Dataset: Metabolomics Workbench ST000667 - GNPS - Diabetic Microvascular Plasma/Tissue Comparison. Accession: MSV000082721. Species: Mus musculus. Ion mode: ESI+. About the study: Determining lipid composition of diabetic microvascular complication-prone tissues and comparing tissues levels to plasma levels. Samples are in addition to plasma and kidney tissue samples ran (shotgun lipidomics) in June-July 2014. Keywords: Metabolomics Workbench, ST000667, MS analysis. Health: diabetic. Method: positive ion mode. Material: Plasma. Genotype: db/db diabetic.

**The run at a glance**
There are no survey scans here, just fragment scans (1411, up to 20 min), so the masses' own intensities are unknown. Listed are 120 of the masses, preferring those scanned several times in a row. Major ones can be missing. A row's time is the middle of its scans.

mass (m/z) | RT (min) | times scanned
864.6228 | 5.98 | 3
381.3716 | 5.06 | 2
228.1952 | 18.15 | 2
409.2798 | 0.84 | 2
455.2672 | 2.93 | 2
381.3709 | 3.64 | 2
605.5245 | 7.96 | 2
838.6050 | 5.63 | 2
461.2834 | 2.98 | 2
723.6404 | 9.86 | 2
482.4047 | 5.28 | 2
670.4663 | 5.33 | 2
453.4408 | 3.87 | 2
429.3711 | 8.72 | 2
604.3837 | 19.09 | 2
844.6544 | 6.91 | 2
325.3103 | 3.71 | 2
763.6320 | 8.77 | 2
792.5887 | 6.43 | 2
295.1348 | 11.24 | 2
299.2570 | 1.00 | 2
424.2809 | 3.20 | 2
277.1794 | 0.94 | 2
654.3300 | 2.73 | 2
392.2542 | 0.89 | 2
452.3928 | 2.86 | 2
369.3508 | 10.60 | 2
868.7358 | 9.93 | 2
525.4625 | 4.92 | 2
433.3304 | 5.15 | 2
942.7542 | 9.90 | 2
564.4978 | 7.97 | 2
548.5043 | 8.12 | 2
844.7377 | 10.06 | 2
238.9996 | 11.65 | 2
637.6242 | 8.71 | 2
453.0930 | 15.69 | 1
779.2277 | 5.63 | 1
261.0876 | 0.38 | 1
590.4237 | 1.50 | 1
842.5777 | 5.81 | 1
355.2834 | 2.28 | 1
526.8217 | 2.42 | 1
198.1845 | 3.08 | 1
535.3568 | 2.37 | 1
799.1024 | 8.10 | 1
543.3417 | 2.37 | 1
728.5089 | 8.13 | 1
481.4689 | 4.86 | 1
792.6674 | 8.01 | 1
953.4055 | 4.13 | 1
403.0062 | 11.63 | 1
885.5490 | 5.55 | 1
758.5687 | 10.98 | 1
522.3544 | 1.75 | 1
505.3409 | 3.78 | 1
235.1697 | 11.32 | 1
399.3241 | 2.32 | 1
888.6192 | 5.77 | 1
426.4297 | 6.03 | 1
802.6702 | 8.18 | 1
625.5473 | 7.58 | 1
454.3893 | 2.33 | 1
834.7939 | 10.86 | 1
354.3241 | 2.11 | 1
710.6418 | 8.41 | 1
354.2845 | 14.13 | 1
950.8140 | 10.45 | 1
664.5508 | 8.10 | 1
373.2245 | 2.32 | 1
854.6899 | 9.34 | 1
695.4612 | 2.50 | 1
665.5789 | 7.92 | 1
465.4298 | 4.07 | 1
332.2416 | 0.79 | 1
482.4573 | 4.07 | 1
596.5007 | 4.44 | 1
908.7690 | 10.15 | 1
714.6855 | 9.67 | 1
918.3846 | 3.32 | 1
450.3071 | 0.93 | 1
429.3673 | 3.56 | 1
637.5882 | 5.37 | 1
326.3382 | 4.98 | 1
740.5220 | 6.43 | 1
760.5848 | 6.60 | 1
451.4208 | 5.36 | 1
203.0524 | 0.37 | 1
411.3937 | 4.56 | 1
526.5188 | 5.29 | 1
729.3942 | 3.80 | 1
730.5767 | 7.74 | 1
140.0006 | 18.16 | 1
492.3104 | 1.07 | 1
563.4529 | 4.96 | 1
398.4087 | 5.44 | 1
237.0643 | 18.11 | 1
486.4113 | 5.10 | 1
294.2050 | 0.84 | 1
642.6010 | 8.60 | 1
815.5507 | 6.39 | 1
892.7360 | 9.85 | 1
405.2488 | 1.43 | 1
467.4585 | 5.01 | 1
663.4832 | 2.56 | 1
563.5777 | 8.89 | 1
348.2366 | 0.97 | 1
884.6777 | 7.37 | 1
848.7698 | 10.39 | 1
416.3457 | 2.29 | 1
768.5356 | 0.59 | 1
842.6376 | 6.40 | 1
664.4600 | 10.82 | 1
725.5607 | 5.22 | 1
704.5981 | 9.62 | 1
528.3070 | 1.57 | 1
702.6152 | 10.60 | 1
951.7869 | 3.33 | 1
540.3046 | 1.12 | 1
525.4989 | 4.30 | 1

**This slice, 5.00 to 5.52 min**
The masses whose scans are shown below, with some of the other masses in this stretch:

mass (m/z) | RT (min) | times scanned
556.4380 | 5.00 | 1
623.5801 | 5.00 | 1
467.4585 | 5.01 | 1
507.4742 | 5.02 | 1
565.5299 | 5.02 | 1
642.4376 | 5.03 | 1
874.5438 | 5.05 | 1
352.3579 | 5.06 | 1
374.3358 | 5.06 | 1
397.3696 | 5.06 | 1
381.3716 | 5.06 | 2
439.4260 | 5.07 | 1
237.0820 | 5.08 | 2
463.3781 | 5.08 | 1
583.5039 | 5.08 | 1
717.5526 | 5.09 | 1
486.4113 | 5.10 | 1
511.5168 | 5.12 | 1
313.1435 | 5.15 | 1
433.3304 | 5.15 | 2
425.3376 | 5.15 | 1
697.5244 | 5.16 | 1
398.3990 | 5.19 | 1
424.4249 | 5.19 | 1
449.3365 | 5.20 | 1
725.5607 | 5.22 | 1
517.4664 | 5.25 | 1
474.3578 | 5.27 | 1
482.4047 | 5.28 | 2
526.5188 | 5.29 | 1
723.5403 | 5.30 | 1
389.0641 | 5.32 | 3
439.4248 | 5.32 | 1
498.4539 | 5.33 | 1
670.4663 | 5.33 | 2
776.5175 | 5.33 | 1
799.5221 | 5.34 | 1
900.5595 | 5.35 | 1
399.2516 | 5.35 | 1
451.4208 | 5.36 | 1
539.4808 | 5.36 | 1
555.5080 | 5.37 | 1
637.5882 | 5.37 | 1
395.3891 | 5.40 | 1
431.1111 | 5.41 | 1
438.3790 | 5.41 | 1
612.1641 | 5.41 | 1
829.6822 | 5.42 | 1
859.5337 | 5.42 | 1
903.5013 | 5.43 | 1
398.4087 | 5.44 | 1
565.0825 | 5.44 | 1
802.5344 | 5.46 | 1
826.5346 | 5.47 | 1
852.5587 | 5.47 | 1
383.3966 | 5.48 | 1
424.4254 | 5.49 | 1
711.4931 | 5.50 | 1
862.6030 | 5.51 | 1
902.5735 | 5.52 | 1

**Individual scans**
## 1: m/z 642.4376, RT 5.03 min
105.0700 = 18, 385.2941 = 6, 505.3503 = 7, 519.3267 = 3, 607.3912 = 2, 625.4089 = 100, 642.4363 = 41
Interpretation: Tentative composition C38H60NO7+.
Peak formulas, by exact mass: 105.0700 C8H9+ | 385.2941 C22H41O5+ | 505.3503 C30H49O6+ | 625.4089 C38H57O7+ loss of NH3 | 642.4363 precursor
Chance of each structure for C38H56O7 [M+NH4]+: CCCCCCCCCCCCCCCC(=O)OCC(O)C1OC(c2ccc(C)cc2)OC2COC(c3ccc(C)cc3)OC21 (in silico): 10% | not listed: 90%

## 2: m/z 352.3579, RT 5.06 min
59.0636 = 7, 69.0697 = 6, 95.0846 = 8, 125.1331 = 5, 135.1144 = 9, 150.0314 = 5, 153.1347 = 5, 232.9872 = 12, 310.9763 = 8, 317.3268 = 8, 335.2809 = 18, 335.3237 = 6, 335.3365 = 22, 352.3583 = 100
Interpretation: Tentative composition C23H46NO+. A better scan would help confirm this.

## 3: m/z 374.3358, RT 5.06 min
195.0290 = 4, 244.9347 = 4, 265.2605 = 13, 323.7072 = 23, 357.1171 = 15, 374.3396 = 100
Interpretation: Tentative composition C23H45NNaO+. Another ion of the same compound would help confirm this.

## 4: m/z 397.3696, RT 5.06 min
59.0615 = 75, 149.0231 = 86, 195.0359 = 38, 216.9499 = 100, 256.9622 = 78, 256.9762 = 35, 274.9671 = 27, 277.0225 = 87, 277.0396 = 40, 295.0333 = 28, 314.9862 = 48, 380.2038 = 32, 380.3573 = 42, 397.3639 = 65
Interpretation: Small ions: 59.0615 C2H7N2+. Formula: undetermined. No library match.

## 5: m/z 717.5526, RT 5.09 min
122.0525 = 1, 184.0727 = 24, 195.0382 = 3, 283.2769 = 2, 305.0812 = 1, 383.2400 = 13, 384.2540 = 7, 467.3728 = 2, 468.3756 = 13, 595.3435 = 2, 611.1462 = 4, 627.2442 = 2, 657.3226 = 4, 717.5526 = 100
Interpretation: Tentative composition C39H78N2O7P+.
Peak formulas, by exact mass: 184.0727 C5H15NO4P+ | 283.2769 C17H35N2O+ | 717.5526 precursor

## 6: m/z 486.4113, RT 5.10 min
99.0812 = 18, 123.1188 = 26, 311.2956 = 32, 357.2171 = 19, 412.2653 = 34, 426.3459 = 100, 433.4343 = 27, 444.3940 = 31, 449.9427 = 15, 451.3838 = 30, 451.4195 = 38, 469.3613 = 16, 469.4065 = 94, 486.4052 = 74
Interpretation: Small ions: 99.0812 C6H11O+. Formula: undetermined. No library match.

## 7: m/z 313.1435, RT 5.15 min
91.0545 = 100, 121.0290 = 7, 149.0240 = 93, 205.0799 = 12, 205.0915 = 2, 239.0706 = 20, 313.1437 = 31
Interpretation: [M+H]+ of C19H20O4; probably Benzyl butyl phthalate, CCCCOC(=O)c1ccccc1C(=O)OCc1ccccc1 or a near isomer. Likely class: Benzene and substituted derivatives.
Peak formulas, by exact mass: 91.0545 C7H7+ | 121.0290 C7H5O2+ | 149.0240 C8H5O3+ | 239.0706 C15H11O3+ loss of C4H10O | 313.1437 precursor
Chance of each structure for C19H20O4 [M+H]+: Benzyl butyl phthalate, CCCCOC(=O)c1ccccc1C(=O)OCc1ccccc1: 44% | not listed: 56%

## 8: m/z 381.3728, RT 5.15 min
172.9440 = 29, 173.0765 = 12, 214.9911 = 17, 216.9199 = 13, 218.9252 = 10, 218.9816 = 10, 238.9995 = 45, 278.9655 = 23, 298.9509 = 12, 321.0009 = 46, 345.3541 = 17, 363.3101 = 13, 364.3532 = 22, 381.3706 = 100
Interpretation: Tentative composition C25H49O2+. Another ion of the same compound would help confirm this. Some main peaks are unassigned, so the spectrum may be mixed.

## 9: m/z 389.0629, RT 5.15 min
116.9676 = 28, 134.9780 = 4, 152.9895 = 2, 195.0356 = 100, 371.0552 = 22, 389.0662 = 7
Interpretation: The ion at 195.0356 would be the monomer if this is a proton-bound dimer. Losses from the precursor: H2O to 371.0552. Formula: undetermined. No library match.

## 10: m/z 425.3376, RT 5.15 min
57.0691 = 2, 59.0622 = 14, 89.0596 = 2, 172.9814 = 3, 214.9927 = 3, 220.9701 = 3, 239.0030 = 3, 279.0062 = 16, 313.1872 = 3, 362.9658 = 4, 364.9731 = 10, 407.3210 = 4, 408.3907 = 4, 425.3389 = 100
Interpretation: Small ions: 89.0596 C4H9O2+, 57.0691 C4H9+. Formula: undetermined. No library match.

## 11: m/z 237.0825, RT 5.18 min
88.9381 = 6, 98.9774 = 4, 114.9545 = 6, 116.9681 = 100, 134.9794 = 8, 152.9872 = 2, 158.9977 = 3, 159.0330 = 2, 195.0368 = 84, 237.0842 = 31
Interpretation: Likely inorganic or metal-containing ion.

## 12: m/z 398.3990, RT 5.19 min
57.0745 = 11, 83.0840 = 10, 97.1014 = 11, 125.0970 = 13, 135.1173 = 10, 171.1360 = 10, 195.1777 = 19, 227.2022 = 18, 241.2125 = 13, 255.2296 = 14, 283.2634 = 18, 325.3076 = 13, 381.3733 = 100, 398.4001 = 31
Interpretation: Tentative composition C25H52NO2+.
Peak formulas, by exact mass: 97.1014 C7H13+ | 125.0970 C8H13O+ | 135.1173 C10H15+ | 227.2022 C14H27O2+ | 283.2634 C18H35O2+ | 381.3733 C25H49O2+ loss of NH3 | 398.4001 precursor

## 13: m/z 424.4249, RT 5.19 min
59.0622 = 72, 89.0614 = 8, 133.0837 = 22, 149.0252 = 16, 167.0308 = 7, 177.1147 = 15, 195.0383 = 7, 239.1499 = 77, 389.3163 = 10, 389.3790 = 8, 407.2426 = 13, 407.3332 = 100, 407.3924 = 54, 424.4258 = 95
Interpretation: Formula: undetermined. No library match.

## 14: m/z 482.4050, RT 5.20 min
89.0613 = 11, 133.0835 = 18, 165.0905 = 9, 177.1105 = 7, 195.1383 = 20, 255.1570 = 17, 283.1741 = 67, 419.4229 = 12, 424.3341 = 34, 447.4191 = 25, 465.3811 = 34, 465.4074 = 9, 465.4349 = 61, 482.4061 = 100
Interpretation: Ion formula C25H56NO7+; adduct and structure open. A better scan would help confirm this.

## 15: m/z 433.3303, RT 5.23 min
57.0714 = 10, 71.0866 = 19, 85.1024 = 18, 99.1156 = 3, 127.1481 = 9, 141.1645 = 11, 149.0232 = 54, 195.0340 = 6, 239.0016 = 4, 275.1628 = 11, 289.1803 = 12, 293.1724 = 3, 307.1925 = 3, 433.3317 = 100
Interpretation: C27H45O4+; most likely C27H44O4 as [M+H]+. No structure assigned. Likely class: Benzene and substituted derivatives.
Peak formulas, by exact mass: 71.0866 C5H11+ | 85.1024 C6H13+ | 127.1481 C9H19+ | 141.1645 C10H21+ | 149.0232 C8H5O3+ | 289.1803 C18H25O3+ | 307.1925 C18H27O4+ | 433.3317 precursor

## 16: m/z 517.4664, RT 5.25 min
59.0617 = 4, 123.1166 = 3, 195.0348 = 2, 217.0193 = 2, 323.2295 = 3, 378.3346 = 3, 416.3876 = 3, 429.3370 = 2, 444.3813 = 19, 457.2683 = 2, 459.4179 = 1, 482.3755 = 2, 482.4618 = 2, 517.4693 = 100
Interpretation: Small ions: 123.1166 C9H15+, 59.0617 C2H7N2+. Formula: undetermined. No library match.

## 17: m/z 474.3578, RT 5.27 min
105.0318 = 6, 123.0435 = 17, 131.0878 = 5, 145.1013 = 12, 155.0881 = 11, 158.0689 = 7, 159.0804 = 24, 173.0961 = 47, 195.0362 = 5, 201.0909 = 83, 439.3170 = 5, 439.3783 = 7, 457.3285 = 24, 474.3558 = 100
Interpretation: Ion formula C29H48NO4+; adduct and structure open.
Peak formulas, by exact mass: 123.0435 C7H7O2+ | 145.1013 C11H13+ | 159.0804 C11H11O+ | 173.0961 C12H13O+ | 201.0909 C13H13O2+ | 474.3558 precursor

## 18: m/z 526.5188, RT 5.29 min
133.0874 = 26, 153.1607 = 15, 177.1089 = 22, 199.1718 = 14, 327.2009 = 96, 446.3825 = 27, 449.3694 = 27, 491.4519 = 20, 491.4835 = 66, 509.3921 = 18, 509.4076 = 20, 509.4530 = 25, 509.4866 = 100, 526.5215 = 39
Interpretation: Losses from the precursor: H2O + NH3 to 491.4835. Formula: undetermined. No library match.

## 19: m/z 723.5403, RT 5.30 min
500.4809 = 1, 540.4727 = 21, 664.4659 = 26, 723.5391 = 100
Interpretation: Tentatively the lipid SM 34:2;O2 (C39H77N2O6P, [M+Na]+).
Peak formulas, by exact mass: 664.4659 C36H68NNaO6P+ loss of C3H9N | 723.5391 precursor

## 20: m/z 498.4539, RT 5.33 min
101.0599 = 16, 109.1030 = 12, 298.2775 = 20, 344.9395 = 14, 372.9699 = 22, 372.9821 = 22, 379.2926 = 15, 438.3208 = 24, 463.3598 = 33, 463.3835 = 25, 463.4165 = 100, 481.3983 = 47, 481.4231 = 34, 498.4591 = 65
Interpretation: Losses from the precursor: H2O + NH3 to 463.4165. Formula: undetermined. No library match.

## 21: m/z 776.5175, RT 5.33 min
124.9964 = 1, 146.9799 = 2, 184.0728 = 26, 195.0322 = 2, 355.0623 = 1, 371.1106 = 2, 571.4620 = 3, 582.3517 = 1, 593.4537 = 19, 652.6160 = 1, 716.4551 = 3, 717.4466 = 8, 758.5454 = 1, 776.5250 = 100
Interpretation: Ion formula C42H76NNaO8P+; adduct and structure open. Likely class: Glycerophospholipids.
Peak formulas, by exact mass: 717.4466 C39H67NaO8P+ loss of C3H9N | 776.5250 precursor

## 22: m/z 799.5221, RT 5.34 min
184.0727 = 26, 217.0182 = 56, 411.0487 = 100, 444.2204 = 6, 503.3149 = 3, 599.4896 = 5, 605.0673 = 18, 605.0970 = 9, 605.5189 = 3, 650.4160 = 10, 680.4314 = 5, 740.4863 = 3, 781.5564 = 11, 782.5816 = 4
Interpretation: Tentative composition C45H77NaO8P+. Another ion of the same compound would help confirm this.

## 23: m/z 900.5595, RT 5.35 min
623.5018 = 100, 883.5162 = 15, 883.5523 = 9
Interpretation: Fragments are those of a phosphatidylinositol. Mass fits PI 38:6, C47H79O13P, as [M+NH4]+.

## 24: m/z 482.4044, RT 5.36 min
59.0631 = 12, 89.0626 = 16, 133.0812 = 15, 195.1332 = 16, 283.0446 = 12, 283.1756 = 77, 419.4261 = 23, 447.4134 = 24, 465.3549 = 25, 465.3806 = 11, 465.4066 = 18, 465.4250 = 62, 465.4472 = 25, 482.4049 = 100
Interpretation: Ion formula C25H56NO7+; adduct and structure open. A better scan would help confirm this.

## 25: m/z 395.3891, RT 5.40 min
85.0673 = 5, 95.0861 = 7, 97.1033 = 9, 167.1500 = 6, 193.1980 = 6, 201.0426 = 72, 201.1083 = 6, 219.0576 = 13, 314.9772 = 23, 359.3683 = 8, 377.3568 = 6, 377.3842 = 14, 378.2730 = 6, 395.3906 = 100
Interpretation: Losses from the precursor: 2 H2O to 359.3683. Small ions: 95.0861 C7H11+. Formula: undetermined. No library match.

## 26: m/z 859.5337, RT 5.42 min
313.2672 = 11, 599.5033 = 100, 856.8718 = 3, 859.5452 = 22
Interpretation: Likely the lipid PI 36:4 (C45H79O13P, [M+H]+).
Peak formulas, by exact mass: 599.5033 C39H67O4+ | 859.5452 precursor

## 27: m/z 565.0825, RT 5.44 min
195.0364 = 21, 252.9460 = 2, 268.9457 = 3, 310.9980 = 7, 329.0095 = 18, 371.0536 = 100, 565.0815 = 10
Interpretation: Formula candidates: C16H27N2O16P2+, score 0.32. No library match.

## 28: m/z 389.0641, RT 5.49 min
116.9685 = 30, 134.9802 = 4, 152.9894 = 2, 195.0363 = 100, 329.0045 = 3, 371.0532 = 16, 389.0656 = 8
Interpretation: The ion at 195.0363 would be the monomer if this is a proton-bound dimer. Formula: undetermined. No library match.

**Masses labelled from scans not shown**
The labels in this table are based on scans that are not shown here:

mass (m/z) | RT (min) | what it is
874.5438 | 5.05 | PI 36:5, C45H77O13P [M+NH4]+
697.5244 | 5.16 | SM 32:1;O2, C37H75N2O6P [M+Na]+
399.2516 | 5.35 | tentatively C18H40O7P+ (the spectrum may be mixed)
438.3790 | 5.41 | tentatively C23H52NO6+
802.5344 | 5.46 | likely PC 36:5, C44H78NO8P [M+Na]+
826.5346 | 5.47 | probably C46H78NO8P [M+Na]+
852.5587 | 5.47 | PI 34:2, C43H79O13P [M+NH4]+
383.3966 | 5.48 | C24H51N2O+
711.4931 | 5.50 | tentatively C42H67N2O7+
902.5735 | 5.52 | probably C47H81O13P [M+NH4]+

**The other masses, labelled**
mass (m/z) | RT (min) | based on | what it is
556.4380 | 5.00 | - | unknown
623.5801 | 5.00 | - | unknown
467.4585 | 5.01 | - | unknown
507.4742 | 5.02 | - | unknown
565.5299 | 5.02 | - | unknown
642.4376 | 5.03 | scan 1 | tentatively C38H60NO7+
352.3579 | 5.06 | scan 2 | tentatively C23H46NO+
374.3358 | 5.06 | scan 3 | tentatively C23H45NNaO+
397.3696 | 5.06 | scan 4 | unknown
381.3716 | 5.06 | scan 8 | tentatively C25H49O2+ (the spectrum may be mixed)
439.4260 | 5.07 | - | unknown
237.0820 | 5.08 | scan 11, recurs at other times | probably an inorganic or metal-containing ion (perhaps background, or a peak's tail)
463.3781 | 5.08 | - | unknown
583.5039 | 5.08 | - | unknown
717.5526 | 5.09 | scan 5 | tentatively C39H78N2O7P+
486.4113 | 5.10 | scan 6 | unknown
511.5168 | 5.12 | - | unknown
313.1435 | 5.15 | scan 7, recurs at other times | likely Benzyl butyl phthalate or an isomer, C19H20O4 [M+H]+, usually a lab contaminant (perhaps background, or a peak's tail)
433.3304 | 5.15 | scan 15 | probably C27H44O4 [M+H]+
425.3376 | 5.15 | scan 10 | unknown
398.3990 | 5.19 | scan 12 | tentatively C25H52NO2+
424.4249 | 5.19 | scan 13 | unknown
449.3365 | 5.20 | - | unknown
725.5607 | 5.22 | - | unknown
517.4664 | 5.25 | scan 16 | unknown
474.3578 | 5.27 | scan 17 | C29H48NO4+
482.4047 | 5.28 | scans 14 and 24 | probably C25H56NO7+
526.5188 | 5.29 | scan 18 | unknown
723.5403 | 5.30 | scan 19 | tentatively SM 34:2;O2, C39H77N2O6P [M+Na]+
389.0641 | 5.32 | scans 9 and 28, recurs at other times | unknown (perhaps background, or a peak's tail)
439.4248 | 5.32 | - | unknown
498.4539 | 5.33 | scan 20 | unknown
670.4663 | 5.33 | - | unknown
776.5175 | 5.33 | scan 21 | C42H76NNaO8P+
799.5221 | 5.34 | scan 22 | tentatively C45H77NaO8P+
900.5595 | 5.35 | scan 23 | PI 38:6, C47H79O13P [M+NH4]+
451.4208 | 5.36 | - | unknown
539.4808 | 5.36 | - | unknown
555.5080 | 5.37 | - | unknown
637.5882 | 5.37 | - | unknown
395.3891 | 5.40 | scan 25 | unknown
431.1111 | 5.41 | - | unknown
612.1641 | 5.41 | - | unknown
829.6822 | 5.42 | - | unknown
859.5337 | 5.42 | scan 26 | likely PI 36:4, C45H79O13P [M+H]+
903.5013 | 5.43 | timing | probably [M+2Na-H]+ of the molecule that gives 859.5337 (likely PI 36:4)
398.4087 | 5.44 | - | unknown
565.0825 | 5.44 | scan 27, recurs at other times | unknown (perhaps background, or a peak's tail)
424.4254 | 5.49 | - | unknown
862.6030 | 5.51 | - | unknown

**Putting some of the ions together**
- At 5.42 min, 2 masses probably come from one molecule, likely PI 36:4 (C45H79O13P): 859.5337 [M+H]+ and 903.5013 [M+2Na-H]+.